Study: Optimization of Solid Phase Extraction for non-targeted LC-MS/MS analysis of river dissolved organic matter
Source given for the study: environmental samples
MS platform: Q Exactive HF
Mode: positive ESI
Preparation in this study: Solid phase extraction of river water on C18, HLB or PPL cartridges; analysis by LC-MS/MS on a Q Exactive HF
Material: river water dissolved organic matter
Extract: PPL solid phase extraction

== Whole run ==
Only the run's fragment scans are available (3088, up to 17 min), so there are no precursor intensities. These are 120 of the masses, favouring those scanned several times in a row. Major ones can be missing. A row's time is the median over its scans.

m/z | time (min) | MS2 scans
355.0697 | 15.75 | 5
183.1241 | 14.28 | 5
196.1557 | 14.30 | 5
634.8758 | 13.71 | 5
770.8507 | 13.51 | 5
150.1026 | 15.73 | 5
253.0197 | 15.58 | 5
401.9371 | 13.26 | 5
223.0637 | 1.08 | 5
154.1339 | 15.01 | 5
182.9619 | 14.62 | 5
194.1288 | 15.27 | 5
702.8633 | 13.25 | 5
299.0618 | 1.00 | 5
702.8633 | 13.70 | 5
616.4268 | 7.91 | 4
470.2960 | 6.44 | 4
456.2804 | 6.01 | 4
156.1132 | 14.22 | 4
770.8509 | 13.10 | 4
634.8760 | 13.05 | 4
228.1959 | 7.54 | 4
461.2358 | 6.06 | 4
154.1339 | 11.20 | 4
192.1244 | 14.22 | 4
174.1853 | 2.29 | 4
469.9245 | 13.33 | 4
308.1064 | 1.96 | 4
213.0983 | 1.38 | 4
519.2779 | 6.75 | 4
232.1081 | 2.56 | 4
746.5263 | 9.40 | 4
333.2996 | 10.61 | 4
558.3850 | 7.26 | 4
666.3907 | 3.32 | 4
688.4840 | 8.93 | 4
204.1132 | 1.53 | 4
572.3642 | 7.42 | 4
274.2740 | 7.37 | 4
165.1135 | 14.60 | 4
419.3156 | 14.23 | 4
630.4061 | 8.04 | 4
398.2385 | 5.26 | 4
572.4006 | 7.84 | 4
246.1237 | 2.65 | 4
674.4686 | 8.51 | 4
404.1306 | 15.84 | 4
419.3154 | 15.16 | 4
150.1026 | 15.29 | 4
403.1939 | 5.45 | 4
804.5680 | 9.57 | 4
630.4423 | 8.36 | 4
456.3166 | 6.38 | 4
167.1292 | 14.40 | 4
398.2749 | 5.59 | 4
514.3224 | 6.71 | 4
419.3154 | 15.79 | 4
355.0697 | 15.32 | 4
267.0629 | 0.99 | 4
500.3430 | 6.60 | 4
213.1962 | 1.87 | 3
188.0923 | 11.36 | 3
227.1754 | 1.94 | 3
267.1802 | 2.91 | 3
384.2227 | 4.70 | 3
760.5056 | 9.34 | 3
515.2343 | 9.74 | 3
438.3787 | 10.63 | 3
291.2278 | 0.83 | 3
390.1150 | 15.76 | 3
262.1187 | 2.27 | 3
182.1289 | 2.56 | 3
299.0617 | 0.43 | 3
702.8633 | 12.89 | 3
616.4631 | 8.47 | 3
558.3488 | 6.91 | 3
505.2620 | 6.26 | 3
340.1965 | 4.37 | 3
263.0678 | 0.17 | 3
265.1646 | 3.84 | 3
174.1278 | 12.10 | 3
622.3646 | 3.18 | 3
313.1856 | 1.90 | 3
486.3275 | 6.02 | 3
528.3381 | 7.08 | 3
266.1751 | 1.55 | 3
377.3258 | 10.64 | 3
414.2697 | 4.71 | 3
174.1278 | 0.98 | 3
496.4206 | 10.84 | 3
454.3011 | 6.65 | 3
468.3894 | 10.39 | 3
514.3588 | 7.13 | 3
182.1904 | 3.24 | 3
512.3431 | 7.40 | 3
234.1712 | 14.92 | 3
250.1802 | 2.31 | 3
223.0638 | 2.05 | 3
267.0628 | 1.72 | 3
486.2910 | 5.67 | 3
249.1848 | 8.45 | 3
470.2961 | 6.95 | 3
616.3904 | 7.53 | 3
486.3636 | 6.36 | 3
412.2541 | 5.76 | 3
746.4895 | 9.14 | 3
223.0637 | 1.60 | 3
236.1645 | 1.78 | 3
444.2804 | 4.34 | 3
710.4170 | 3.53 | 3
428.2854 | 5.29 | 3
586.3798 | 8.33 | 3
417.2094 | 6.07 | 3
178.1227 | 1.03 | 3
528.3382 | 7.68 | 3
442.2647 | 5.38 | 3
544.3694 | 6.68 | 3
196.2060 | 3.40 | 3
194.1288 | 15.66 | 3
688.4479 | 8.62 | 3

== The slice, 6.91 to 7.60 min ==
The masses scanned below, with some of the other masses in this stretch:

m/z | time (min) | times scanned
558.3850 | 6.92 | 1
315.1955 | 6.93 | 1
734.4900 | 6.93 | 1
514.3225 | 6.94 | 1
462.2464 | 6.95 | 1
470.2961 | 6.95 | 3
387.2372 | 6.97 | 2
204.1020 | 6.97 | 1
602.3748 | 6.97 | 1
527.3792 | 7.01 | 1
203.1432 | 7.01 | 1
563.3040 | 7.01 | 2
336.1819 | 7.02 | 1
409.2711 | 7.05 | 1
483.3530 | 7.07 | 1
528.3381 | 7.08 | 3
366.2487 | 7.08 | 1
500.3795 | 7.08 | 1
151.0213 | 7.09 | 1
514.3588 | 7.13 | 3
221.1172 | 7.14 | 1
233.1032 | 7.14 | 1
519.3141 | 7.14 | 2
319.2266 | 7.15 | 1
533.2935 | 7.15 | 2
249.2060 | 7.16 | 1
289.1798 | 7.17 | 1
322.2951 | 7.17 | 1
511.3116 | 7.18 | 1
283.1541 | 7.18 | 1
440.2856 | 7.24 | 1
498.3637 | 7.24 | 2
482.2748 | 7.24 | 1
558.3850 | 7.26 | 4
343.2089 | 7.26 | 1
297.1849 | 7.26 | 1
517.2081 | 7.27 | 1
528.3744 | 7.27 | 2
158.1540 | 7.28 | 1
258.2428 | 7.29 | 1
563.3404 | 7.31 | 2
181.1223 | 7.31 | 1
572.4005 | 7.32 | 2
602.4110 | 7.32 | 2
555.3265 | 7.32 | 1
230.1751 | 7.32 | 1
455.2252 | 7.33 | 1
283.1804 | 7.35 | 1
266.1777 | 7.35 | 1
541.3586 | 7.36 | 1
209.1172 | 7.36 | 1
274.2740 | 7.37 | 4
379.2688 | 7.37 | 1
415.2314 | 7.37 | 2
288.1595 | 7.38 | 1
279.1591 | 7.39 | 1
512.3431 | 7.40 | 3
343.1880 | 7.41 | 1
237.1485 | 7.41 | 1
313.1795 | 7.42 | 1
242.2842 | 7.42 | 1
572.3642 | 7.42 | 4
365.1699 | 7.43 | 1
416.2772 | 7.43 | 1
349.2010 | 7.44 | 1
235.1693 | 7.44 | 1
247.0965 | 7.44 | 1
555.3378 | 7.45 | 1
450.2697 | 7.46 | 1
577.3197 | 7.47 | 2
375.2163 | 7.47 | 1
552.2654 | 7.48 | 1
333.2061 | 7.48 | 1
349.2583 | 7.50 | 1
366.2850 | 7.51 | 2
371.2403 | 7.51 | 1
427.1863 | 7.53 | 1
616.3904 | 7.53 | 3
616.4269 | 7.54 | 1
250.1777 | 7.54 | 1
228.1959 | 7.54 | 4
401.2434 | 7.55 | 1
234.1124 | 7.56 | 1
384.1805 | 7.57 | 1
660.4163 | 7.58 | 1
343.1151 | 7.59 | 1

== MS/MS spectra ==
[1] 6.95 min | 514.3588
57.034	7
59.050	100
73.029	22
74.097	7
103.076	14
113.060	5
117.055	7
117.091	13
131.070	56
Likely formula C24H48O10 ([M+NH4]+, ion C24H52NO10+).
Chance of each structure for C24H48O10 [M+NH4]+: CC(O)COC(C)COC(C)COC(C)COC(C)COC(C)COC(C)COC(C)C(=O)O (in silico): 16%; CC(O)COC(C)COC(C)COC(C)C(=O)OC(C)COC(C)COC(C)COC(C)CO: 8%; CC(O)COC(C)COC(C)COC(C)COC(C)COC(C)COC(C)COCCC(=O)O: 4%; none of these: 72%
Peak assignments: 131.070 = C6H11O3+; 117.091 = C6H13O2+; 117.055 = C5H9O3+; 113.060 = C6H9O2+; 103.076 = C5H11O2+; 73.029 = C3H5O2+; 59.050 = C3H7O+; 57.034 = C3H5O+

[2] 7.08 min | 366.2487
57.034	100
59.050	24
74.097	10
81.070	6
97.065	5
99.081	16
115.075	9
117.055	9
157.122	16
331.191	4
Likely formula C17H32O7 ([M+NH4]+, ion C17H36NO7+).
Peak assignments: 157.122 = C9H17O2+; 117.055 = C5H9O3+; 115.075 = C6H11O2+; 99.081 = C6H11O+; 97.065 = C6H9O+; 81.070 = C6H9+; 59.050 = C3H7O+; 57.034 = C3H5O+

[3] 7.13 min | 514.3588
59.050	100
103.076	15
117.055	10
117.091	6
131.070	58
Likely formula C24H48O10 ([M+NH4]+, ion C24H52NO10+).
Chance of each structure for C24H48O10 [M+NH4]+: CC(O)COC(C)COC(C)COC(C)COC(C)COC(C)COC(C)COC(C)C(=O)O (in silico): 16%; CC(O)COC(C)COC(C)COC(C)C(=O)OC(C)COC(C)COC(C)COC(C)CO: 8%; CC(O)COC(C)COC(C)COC(C)COC(C)COC(C)COC(C)COCCC(=O)O: 4%; none of these: 72%
Peak assignments: 131.070 = C6H11O3+; 117.091 = C6H13O2+; 117.055 = C5H9O3+; 103.076 = C5H11O2+; 59.050 = C3H7O+

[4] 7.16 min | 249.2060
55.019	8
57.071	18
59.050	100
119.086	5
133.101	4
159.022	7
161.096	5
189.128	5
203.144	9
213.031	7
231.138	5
Likely formula C13H28O4 ([M+H]+, ion C13H29O4+).
Peak assignments: 133.101 = C10H13+; 119.086 = C9H11+; 59.050 = C3H7O+; 57.071 = C4H9+; 55.019 = C3H3O+

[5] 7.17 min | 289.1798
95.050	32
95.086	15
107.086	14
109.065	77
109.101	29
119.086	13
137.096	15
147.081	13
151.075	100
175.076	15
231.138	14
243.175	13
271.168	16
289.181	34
Ion formula C18H25O3+; adduct and structure open.
Peak assignments: 289.181 = C18H25O3+ (precursor); 243.175 = C17H23O+; 231.138 = C15H19O2+; 175.076 = C11H11O2+; 151.075 = C9H11O2+; 147.081 = C10H11O+; 137.096 = C9H13O+; 119.086 = C9H11+; 109.101 = C8H13+; 109.065 = C7H9O+; 107.086 = C8H11+; 95.086 = C7H11+; 95.050 = C6H7O+

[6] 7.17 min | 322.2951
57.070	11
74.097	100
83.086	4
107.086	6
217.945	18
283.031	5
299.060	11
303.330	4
Small ions: 107.086 C8H11+, 57.070 C4H9+. Formula: undetermined. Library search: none.

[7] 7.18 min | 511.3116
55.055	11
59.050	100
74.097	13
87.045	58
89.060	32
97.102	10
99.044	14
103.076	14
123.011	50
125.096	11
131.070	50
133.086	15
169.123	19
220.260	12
Best ion formula, uncertain: C24H47O11+.
Chance of each structure for C24H50O13 [M+H-2H2O]+: dodecaethylene glycol, OCCOCCOCCOCCOCCOCCOCCOCCOCCOCCOCCOCCO: 14%; none of these: 86%
Peak assignments: 169.123 = C10H17O2+; 133.086 = C6H13O3+; 131.070 = C6H11O3+; 125.096 = C8H13O+; 103.076 = C5H11O2+; 99.044 = C5H7O2+; 97.102 = C7H13+; 89.060 = C4H9O2+; 87.045 = C4H7O2+; 59.050 = C3H7O+; 55.055 = C4H7+

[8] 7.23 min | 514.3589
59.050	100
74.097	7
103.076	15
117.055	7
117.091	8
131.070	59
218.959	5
Likely formula C24H48O10 ([M+NH4]+, ion C24H52NO10+).
Chance of each structure for C24H48O10 [M+NH4]+: CC(O)COC(C)COC(C)COC(C)COC(C)COC(C)COC(C)COC(C)C(=O)O (in silico): 16%; CC(O)COC(C)COC(C)COC(C)C(=O)OC(C)COC(C)COC(C)COC(C)CO: 8%; CC(O)COC(C)COC(C)COC(C)COC(C)COC(C)COC(C)COCCC(=O)O: 4%; none of these: 72%
Peak assignments: 131.070 = C6H11O3+; 117.091 = C6H13O2+; 117.055 = C5H9O3+; 103.076 = C5H11O2+; 59.050 = C3H7O+

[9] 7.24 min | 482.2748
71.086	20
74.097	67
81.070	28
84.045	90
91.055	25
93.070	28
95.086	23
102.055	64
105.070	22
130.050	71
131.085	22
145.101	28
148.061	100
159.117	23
Ion formula C25H40NO8+; adduct and structure open.
Peak assignments: 159.117 = C12H15+; 148.061 = C5H10NO4+; 145.101 = C11H13+; 131.085 = C10H11+; 130.050 = C5H8NO3+; 105.070 = C8H9+; 102.055 = C4H8NO2+; 95.086 = C7H11+; 93.070 = C7H9+; 91.055 = C7H7+; 84.045 = C4H6NO+; 81.070 = C6H9+; 74.097 = C4H12N+; 71.086 = C5H11+

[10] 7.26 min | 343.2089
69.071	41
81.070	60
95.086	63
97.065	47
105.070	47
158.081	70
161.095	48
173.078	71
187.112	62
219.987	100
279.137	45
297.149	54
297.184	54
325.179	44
Small ions: 105.070 C8H9+, 97.065 C6H9O+, 95.086 C7H11+, 81.070 C6H9+. Formula: undetermined. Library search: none.

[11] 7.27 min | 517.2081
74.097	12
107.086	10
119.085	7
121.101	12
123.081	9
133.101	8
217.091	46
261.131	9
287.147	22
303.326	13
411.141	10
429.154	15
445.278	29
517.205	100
Small ions: 123.081 C8H11O+, 121.101 C9H13+, 107.086 C8H11+. Formula: undetermined. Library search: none.

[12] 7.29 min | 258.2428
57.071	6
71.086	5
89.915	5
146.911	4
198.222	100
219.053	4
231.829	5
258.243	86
Tentatively 3-(dodecylamino)propanoic acid, CCCCCCCCCCCCNCCC(=O)O or a related isomer (C15H31NO2, [M+H]+).
Peak assignments: 258.243 = C15H32NO2+ (precursor); 198.222 = C13H28N+; 71.086 = C5H11+; 57.071 = C4H9+

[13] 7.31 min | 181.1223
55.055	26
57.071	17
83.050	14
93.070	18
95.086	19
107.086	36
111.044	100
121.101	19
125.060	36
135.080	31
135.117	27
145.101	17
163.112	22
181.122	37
Likely formula C11H16O2 ([M+H]+, ion C11H17O2+).
Peak assignments: 181.122 = C11H17O2+ (precursor); 163.112 = C11H15O+; 145.101 = C11H13+; 135.117 = C10H15+; 135.080 = C9H11O+; 125.060 = C7H9O2+; 121.101 = C9H13+; 111.044 = C6H7O2+; 107.086 = C8H11+; 95.086 = C7H11+; 93.070 = C7H9+; 83.050 = C5H7O+; 57.071 = C4H9+; 55.055 = C4H7+

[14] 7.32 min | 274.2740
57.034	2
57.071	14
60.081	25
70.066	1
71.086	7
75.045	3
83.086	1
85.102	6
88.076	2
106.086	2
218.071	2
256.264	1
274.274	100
Ion formula C16H36NO2+; adduct and structure open.
Peak assignments: 274.274 = C16H36NO2+ (precursor); 256.264 = C16H34NO+; 106.086 = C4H12NO2+; 88.076 = C4H10NO+; 85.102 = C6H13+; 83.086 = C6H11+; 75.045 = C3H7O2+; 71.086 = C5H11+; 70.066 = C4H8N+; 60.081 = C3H10N+; 57.071 = C4H9+; 57.034 = C3H5O+

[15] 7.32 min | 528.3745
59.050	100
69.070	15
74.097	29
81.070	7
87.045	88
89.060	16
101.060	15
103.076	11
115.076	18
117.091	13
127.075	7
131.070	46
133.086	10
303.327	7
Ion formula C25H54NO10+; adduct and structure open.
Peak assignments: 133.086 = C6H13O3+; 131.070 = C6H11O3+; 127.075 = C7H11O2+; 117.091 = C6H13O2+; 115.076 = C6H11O2+; 103.076 = C5H11O2+; 101.060 = C5H9O2+; 89.060 = C4H9O2+; 87.045 = C4H7O2+; 81.070 = C6H9+; 69.070 = C5H9+; 59.050 = C3H7O+

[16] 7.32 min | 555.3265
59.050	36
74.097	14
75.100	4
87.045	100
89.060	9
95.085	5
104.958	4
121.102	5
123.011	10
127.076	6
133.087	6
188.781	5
Small ions: 127.076 C7H11O2+, 89.060 C4H9O2+, 87.045 C4H7O2+. Formula: undetermined. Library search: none.

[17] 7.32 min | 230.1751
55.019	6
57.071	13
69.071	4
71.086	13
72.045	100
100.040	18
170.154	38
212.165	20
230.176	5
Likely formula C12H23NO3 ([M+H]+, ion C12H24NO3+).
Peak assignments: 230.176 = C12H24NO3+ (precursor); 212.165 = C12H22NO2+; 170.154 = C10H20NO+; 100.040 = C4H6NO2+; 72.045 = C3H6NO+; 71.086 = C5H11+; 69.071 = C5H9+; 57.071 = C4H9+; 55.019 = C3H3O+

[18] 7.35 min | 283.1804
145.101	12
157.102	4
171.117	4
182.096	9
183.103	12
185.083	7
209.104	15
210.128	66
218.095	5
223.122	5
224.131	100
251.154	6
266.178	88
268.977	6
Likely formula C18H22N2O ([M+H]+, ion C18H23N2O+).
Chance of each structure for C18H22N2O [M+H]+: C=C1c2[nH]c3ccccc3c2C2C(CC)C1CC[N+]2(C)[O-]: 14%; none of these: 86%
Peak assignments: 266.178 = C18H22N2+•; 251.154 = C17H19N2+; 224.131 = C15H16N2+•; 223.122 = C15H15N2+; 210.128 = C15H16N+; 182.096 = C13H12N+; 171.117 = C13H15+; 157.102 = C12H13+; 145.101 = C11H13+

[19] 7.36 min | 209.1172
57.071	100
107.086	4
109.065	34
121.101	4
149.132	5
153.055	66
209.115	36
Likely formula C12H16O3 ([M+H]+, ion C12H17O3+). Likely class: Benzene and substituted derivatives.
Peak assignments: 209.115 = C12H17O3+ (precursor); 153.055 = C8H9O3+; 121.101 = C9H13+; 109.065 = C7H9O+; 107.086 = C8H11+; 57.071 = C4H9+

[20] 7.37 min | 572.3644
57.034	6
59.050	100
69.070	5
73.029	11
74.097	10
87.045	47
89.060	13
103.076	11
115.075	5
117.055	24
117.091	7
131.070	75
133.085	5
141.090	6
Likely formula C26H50O12 ([M+NH4]+, ion C26H54NO12+).
Peak assignments: 141.090 = C8H13O2+; 133.085 = C6H13O3+; 131.070 = C6H11O3+; 117.091 = C6H13O2+; 117.055 = C5H9O3+; 115.075 = C6H11O2+; 103.076 = C5H11O2+; 89.060 = C4H9O2+; 87.045 = C4H7O2+; 73.029 = C3H5O2+; 69.070 = C5H9+; 59.050 = C3H7O+; 57.034 = C3H5O+

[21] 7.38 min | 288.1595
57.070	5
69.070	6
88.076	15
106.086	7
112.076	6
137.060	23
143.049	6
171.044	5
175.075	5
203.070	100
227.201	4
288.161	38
[M+H]+ of C17H21NO3; best candidate, uncertain: Feruperin, COc1cc(C=CC=CC(=O)N2CCCCC2)ccc1O.
Chance of each structure for C17H21NO3 [M+H]+: Feruperin, COc1cc(C=CC=CC(=O)N2CCCCC2)ccc1O: 60%; COc1ccc(C=CC=CC(=O)N2CCCCC2)cc1O (in silico): 3%; none of these: 37%
Peak assignments: 288.161 = C17H22NO3+ (precursor); 203.070 = C12H11O3+; 175.075 = C11H11O2+; 171.044 = C11H7O2+; 143.049 = C10H7O+; 137.060 = C8H9O2+; 112.076 = C6H10NO+; 106.086 = C4H12NO2+; 88.076 = C4H10NO+; 69.070 = C5H9+; 57.070 = C4H9+

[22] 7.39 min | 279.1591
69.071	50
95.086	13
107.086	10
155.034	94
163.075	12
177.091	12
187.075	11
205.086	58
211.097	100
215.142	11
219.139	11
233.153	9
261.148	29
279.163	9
Likely formula C16H22O4 ([M+H]+, ion C16H23O4+).
Peak assignments: 279.163 = C16H23O4+ (precursor); 233.153 = C15H21O2+; 219.139 = C14H19O2+; 211.097 = C11H15O4+; 205.086 = C12H13O3+; 177.091 = C11H13O2+; 163.075 = C10H11O2+; 155.034 = C7H7O4+; 107.086 = C8H11+; 95.086 = C7H11+; 69.071 = C5H9+

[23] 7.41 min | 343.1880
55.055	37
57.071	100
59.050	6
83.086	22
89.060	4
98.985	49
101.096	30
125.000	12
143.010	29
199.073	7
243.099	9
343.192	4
Likely formula C14H31O7P ([M+H]+, ion C14H32O7P+). Likely class: Organic phosphoric acids and derivatives.
Peak assignments: 343.192 = C14H32O7P+ (precursor); 243.099 = C8H20O6P+; 199.073 = C6H16O5P+; 143.010 = C2H8O5P+; 125.000 = C2H6O4P+; 101.096 = C6H13O+; 98.985 = H4O4P+; 89.060 = C4H9O2+; 83.086 = C6H11+; 59.050 = C3H7O+; 57.071 = C4H9+; 55.055 = C4H7+

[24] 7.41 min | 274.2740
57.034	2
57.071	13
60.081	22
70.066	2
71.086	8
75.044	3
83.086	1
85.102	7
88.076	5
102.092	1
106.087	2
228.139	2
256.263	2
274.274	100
Ion formula C16H36NO2+; adduct and structure open.
Peak assignments: 274.274 = C16H36NO2+ (precursor); 106.087 = C4H12NO2+; 102.092 = C5H12NO+; 88.076 = C4H10NO+; 85.102 = C6H13+; 83.086 = C6H11+; 75.044 = C3H7O2+; 71.086 = C5H11+; 70.066 = C4H8N+; 60.081 = C3H10N+; 57.071 = C4H9+; 57.034 = C3H5O+

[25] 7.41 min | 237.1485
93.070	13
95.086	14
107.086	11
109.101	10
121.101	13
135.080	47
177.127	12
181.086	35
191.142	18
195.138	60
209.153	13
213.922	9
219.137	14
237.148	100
Ion formula C14H21O3+; adduct and structure open.
Chance of each structure for C14H22O4 [M+H-H2O]+: CCCCCc1oc(C(O)CC(=O)O)c(C)c1C (in silico): 13%; CCCCCc1oc(CCC(=O)O)c(CO)c1C (in silico): 3%; none of these: 84%
Peak assignments: 237.148 = C14H21O3+ (precursor); 219.137 = C14H19O2+; 195.138 = C12H19O2+; 181.086 = C10H13O3+; 177.127 = C12H17O+; 135.080 = C9H11O+; 121.101 = C9H13+; 109.101 = C8H13+; 107.086 = C8H11+; 95.086 = C7H11+; 93.070 = C7H9+

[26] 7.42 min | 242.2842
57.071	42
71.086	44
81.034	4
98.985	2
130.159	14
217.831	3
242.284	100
Ion formula C16H36N+; adduct and structure open.
Peak assignments: 242.284 = C16H36N+ (precursor); 130.159 = C8H20N+; 71.086 = C5H11+; 57.071 = C4H9+

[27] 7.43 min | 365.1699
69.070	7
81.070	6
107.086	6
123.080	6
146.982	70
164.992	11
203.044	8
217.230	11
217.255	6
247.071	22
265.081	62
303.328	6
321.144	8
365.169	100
Appears at about the same time as scan 23, and the two masses fit one molecule, C14H31O7P, as [M+H]+ there and [M+Na]+ here. [M+Na]+ of C14H31O7P; best candidate, uncertain: bis(2-butoxyethyl) 2-hydroxyethyl phosphate, CCCCOCCOP(=O)(OCCO)OCCOCCCC.
Chance of each structure for C14H31O7P [M+Na]+: bis(2-butoxyethyl) 2-hydroxyethyl phosphate, CCCCOCCOP(=O)(OCCO)OCCOCCCC: 68%; none of these: 32%
Peak assignments: 365.169 = C14H31NaO7P+ (precursor); 321.144 = C12H27NaO6P+; 265.081 = C8H19NaO6P+; 247.071 = C8H17NaO5P+; 164.992 = C2H7NaO5P+; 146.982 = C2H5NaO4P+; 123.080 = C8H11O+; 107.086 = C8H11+; 81.070 = C6H9+; 69.070 = C5H9+

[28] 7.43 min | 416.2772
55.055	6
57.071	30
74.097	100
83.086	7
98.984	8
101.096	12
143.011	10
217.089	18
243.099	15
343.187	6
Ion formula C18H43NO7P+; adduct and structure open.
Peak assignments: 243.099 = C8H20O6P+; 143.011 = C2H8O5P+; 101.096 = C6H13O+; 98.984 = H4O4P+; 83.086 = C6H11+; 57.071 = C4H9+; 55.055 = C4H7+

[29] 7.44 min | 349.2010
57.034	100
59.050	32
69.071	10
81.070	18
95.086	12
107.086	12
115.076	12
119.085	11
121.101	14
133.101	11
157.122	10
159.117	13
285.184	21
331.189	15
Ion formula C20H29O5+; adduct and structure open.
Peak assignments: 159.117 = C12H15+; 157.122 = C9H17O2+; 133.101 = C10H13+; 121.101 = C9H13+; 119.085 = C9H11+; 115.076 = C6H11O2+; 107.086 = C8H11+; 95.086 = C7H11+; 81.070 = C6H9+; 69.071 = C5H9+; 59.050 = C3H7O+; 57.034 = C3H5O+

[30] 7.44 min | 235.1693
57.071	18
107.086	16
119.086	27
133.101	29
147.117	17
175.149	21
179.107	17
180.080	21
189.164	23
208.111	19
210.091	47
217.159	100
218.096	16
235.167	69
Ion formula C15H23O2+; adduct and structure open.
Peak assignments: 217.159 = C15H21O+; 189.164 = C14H21+; 179.107 = C11H15O2+; 175.149 = C13H19+; 147.117 = C11H15+; 133.101 = C10H13+; 119.086 = C9H11+; 107.086 = C8H11+; 57.071 = C4H9+

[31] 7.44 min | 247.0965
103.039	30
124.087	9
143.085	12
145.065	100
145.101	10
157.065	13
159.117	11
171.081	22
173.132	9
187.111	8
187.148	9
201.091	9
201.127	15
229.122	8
Likely formula C14H14O4 ([M+H]+, ion C14H15O4+). Likely class: Naphthalenes.
Chance of each structure for C14H14O4 [M+H]+: 2-(2-naphthalen-2-yloxyethoxy)acetic acid, O=C(O)COCCOc1ccc2ccccc2c1: 29%; O=C(CO)OCCOc1ccc2ccccc2c1 (in silico): 4%; none of these: 67%
Peak assignments: 201.091 = C13H13O2+; 171.081 = C12H11O+; 159.117 = C12H15+; 157.065 = C11H9O+; 145.101 = C11H13+; 145.065 = C10H9O+; 143.085 = C11H11+; 103.039 = C4H7O3+

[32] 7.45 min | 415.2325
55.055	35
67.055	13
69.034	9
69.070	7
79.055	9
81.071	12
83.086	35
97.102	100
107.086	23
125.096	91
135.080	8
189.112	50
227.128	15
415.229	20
Ion formula C21H35O8+; adduct and structure open.
Peak assignments: 415.229 = C21H35O8+ (precursor); 227.128 = C12H19O4+; 189.112 = C9H17O4+; 135.080 = C9H11O+; 125.096 = C8H13O+; 107.086 = C8H11+; 97.102 = C7H13+; 83.086 = C6H11+; 81.071 = C6H9+; 79.055 = C6H7+; 69.070 = C5H9+; 69.034 = C4H5O+; 67.055 = C5H7+; 55.055 = C4H7+

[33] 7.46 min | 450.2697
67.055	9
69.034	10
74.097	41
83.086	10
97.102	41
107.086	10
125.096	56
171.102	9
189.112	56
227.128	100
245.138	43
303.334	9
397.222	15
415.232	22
Ion formula C21H40NO9+; adduct and structure open.
Peak assignments: 397.222 = C21H33O7+; 245.138 = C12H21O5+; 227.128 = C12H19O4+; 189.112 = C9H17O4+; 171.102 = C9H15O3+; 125.096 = C8H13O+; 107.086 = C8H11+; 97.102 = C7H13+; 83.086 = C6H11+; 69.034 = C4H5O+; 67.055 = C5H7+

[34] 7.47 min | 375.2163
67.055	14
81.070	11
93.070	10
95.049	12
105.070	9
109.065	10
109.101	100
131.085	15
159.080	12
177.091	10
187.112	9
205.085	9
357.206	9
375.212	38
The ion is best explained as C22H31O5+.
Peak assignments: 357.206 = C22H29O4+; 205.085 = C12H13O3+; 187.112 = C13H15O+; 177.091 = C11H13O2+; 159.080 = C11H11O+; 131.085 = C10H11+; 109.101 = C8H13+; 109.065 = C7H9O+; 105.070 = C8H9+; 95.049 = C6H7O+; 93.070 = C7H9+; 81.070 = C6H9+; 67.055 = C5H7+

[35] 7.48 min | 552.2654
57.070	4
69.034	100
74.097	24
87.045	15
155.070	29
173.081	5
Ion formula C24H42NO13+; adduct and structure open.
Peak assignments: 173.081 = C8H13O4+; 155.070 = C8H11O3+; 87.045 = C4H7O2+; 69.034 = C4H5O+; 57.070 = C4H9+

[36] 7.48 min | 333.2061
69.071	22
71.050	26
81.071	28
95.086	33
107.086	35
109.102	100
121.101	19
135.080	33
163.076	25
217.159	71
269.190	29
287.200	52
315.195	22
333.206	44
Ion formula C20H29O4+; adduct and structure open.
Peak assignments: 333.206 = C20H29O4+ (precursor); 315.195 = C20H27O3+; 287.200 = C19H27O2+; 269.190 = C19H25O+; 217.159 = C15H21O+; 163.076 = C10H11O2+; 135.080 = C9H11O+; 121.101 = C9H13+; 109.102 = C8H13+; 107.086 = C8H11+; 95.086 = C7H11+; 81.071 = C6H9+; 71.050 = C4H7O+; 69.071 = C5H9+

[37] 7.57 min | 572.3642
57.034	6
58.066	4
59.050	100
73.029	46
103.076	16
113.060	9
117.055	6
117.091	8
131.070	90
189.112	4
Likely formula C26H50O12 ([M+NH4]+, ion C26H54NO12+).
Peak assignments: 189.112 = C9H17O4+; 131.070 = C6H11O3+; 117.091 = C6H13O2+; 117.055 = C5H9O3+; 113.060 = C6H9O2+; 103.076 = C5H11O2+; 73.029 = C3H5O2+; 59.050 = C3H7O+; 57.034 = C3H5O+

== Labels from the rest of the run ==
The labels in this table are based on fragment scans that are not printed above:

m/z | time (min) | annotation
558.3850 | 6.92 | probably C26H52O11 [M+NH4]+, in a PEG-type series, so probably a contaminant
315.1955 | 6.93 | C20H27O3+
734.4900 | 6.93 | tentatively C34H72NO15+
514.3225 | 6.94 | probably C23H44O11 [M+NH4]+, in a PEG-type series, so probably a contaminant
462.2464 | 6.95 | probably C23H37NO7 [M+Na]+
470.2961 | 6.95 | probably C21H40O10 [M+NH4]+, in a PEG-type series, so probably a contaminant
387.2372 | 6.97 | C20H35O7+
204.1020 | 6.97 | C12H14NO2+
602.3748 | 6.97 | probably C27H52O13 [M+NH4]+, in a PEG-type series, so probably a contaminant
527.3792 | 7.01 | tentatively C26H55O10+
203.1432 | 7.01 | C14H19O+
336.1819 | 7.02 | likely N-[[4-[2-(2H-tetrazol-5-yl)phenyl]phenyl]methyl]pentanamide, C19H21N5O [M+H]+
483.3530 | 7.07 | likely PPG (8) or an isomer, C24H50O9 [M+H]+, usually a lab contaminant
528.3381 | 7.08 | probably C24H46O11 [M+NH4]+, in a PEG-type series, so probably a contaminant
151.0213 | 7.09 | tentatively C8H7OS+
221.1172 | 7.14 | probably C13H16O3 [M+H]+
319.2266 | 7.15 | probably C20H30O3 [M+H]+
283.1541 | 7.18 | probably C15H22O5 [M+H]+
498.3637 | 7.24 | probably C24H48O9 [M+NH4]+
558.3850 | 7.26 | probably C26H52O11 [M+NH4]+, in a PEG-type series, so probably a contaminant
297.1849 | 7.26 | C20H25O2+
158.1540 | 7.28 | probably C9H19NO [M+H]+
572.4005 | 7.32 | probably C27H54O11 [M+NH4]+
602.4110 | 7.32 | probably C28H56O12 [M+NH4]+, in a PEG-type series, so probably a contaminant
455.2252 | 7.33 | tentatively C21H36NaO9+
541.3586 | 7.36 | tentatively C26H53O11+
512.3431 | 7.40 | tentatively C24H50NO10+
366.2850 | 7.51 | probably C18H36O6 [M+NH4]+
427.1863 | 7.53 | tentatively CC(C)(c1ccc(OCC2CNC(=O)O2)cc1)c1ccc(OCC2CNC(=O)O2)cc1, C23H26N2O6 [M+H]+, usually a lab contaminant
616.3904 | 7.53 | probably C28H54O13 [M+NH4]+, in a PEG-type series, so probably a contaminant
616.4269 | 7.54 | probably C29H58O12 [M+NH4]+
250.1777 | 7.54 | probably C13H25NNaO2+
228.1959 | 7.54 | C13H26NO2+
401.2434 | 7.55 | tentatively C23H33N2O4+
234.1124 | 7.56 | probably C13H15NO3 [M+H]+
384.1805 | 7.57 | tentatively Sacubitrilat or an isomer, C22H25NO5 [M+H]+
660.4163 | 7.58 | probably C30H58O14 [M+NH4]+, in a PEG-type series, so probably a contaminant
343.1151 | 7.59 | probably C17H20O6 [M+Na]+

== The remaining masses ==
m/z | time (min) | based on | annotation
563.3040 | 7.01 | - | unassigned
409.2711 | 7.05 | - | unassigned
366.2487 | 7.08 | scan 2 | probably C17H32O7 [M+NH4]+
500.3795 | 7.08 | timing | probably [M+NH4]+ of the molecule that gives 483.3530 (likely PPG (8) or an isomer), usually a lab contaminant
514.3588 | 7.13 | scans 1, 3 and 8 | probably C24H48O10 [M+NH4]+, in a PEG-type series, so probably a contaminant
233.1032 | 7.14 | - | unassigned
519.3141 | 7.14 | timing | probably [M+Na]+ of the molecule that gives 514.3588 (C24H48O10), in a PEG-type series, so probably a contaminant
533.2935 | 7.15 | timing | probably [M+Na]+ of the molecule that gives 528.3381 (C24H46O11), in a PEG-type series, so probably a contaminant
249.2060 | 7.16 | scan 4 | probably C13H28O4 [M+H]+
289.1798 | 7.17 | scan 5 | C18H25O3+
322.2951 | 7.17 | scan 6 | unassigned
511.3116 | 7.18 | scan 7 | tentatively C24H47O11+
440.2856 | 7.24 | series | probably a PEG-type polymer or detergent, in a series 44.026 Da apart in neutral mass
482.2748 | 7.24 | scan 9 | C25H40NO8+
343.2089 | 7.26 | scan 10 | unassigned
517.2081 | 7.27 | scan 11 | unassigned
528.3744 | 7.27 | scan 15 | C25H54NO10+
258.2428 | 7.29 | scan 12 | tentatively 3-(dodecylamino)propanoic acid or an isomer, C15H31NO2 [M+H]+, usually a lab contaminant
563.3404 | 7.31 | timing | probably [M+Na]+ of the molecule that gives 558.3850 (C26H52O11), in a PEG-type series, so probably a contaminant
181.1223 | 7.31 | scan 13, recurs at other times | probably C11H16O2 [M+H]+ (perhaps background, or a peak's tail)
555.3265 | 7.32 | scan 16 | unassigned
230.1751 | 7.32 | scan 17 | probably C12H23NO3 [M+H]+
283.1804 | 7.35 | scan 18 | probably C18H22N2O [M+H]+
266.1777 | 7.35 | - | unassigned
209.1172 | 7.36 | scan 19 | probably C12H16O3 [M+H]+
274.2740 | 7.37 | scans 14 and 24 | C16H36NO2+
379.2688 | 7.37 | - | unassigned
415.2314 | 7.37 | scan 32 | C21H35O8+
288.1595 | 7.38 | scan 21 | tentatively Feruperin, C17H21NO3 [M+H]+
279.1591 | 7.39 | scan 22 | probably C16H22O4 [M+H]+
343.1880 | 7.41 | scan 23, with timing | probably [M+H]+ of the molecule that gives 365.1699 (tentatively bis(2-butoxyethyl) 2-hydroxyethyl phosphate), usually a lab contaminant
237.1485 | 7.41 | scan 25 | C14H21O3+
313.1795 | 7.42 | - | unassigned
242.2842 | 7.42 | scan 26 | C16H36N+
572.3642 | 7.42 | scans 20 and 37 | probably C26H50O12 [M+NH4]+, in a PEG-type series, so probably a contaminant
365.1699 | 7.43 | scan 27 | tentatively bis(2-butoxyethyl) 2-hydroxyethyl phosphate, C14H31O7P [M+Na]+, usually a lab contaminant
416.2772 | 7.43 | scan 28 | C18H43NO7P+
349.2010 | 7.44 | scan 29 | C20H29O5+
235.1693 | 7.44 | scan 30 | C15H23O2+
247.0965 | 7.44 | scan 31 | probably C14H14O4 [M+H]+
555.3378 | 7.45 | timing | probably [M+H]+ of the molecule that gives 572.3642 (C26H50O12), in a PEG-type series, so probably a contaminant
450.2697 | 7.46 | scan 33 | C21H40NO9+
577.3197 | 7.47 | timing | probably [M+Na]+ of the molecule that gives 572.3642 (C26H50O12), in a PEG-type series, so probably a contaminant
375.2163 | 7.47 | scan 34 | C22H31O5+
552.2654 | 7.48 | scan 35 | C24H42NO13+
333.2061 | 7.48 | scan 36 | C20H29O4+
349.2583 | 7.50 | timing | probably [M+H]+ of the molecule that gives 366.2850 (C18H36O6)
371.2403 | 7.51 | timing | probably [M+Na]+ of the molecule that gives 366.2850 (C18H36O6)

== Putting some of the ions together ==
- At 7.07 min, 2 masses probably come from one molecule, likely PPG (8) or an isomer (C24H50O9), usually a lab contaminant: 483.3530 [M+H]+ and 500.3795 [M+NH4]+.
- At 7.08 min, 2 masses probably come from one molecule, C24H46O11, in a PEG-type series, so probably a contaminant: 528.3381 [M+NH4]+ and 533.2935 [M+Na]+.
- At 7.13 min, 2 masses probably come from one molecule, C24H48O10, in a PEG-type series, so probably a contaminant: 514.3588 [M+NH4]+ and 519.3141 [M+Na]+.
- At 7.26 min, 2 masses probably come from one molecule, C26H52O11, in a PEG-type series, so probably a contaminant: 558.3850 [M+NH4]+ and 563.3404 [M+Na]+.
- At 7.42 min, 3 masses probably come from one molecule, C26H50O12, in a PEG-type series, so probably a contaminant: 572.3642 [M+NH4]+, 555.3378 [M+H]+ and 577.3197 [M+Na]+.
- At 7.43 min, 2 masses probably come from one molecule, tentatively bis(2-butoxyethyl) 2-hydroxyethyl phosphate (C14H31O7P), usually a lab contaminant: 365.1699 [M+Na]+ and 343.1880 [M+H]+.
- At 7.51 min, 3 masses probably come from one molecule, C18H36O6: 366.2850 [M+NH4]+, 349.2583 [M+H]+ and 371.2403 [M+Na]+.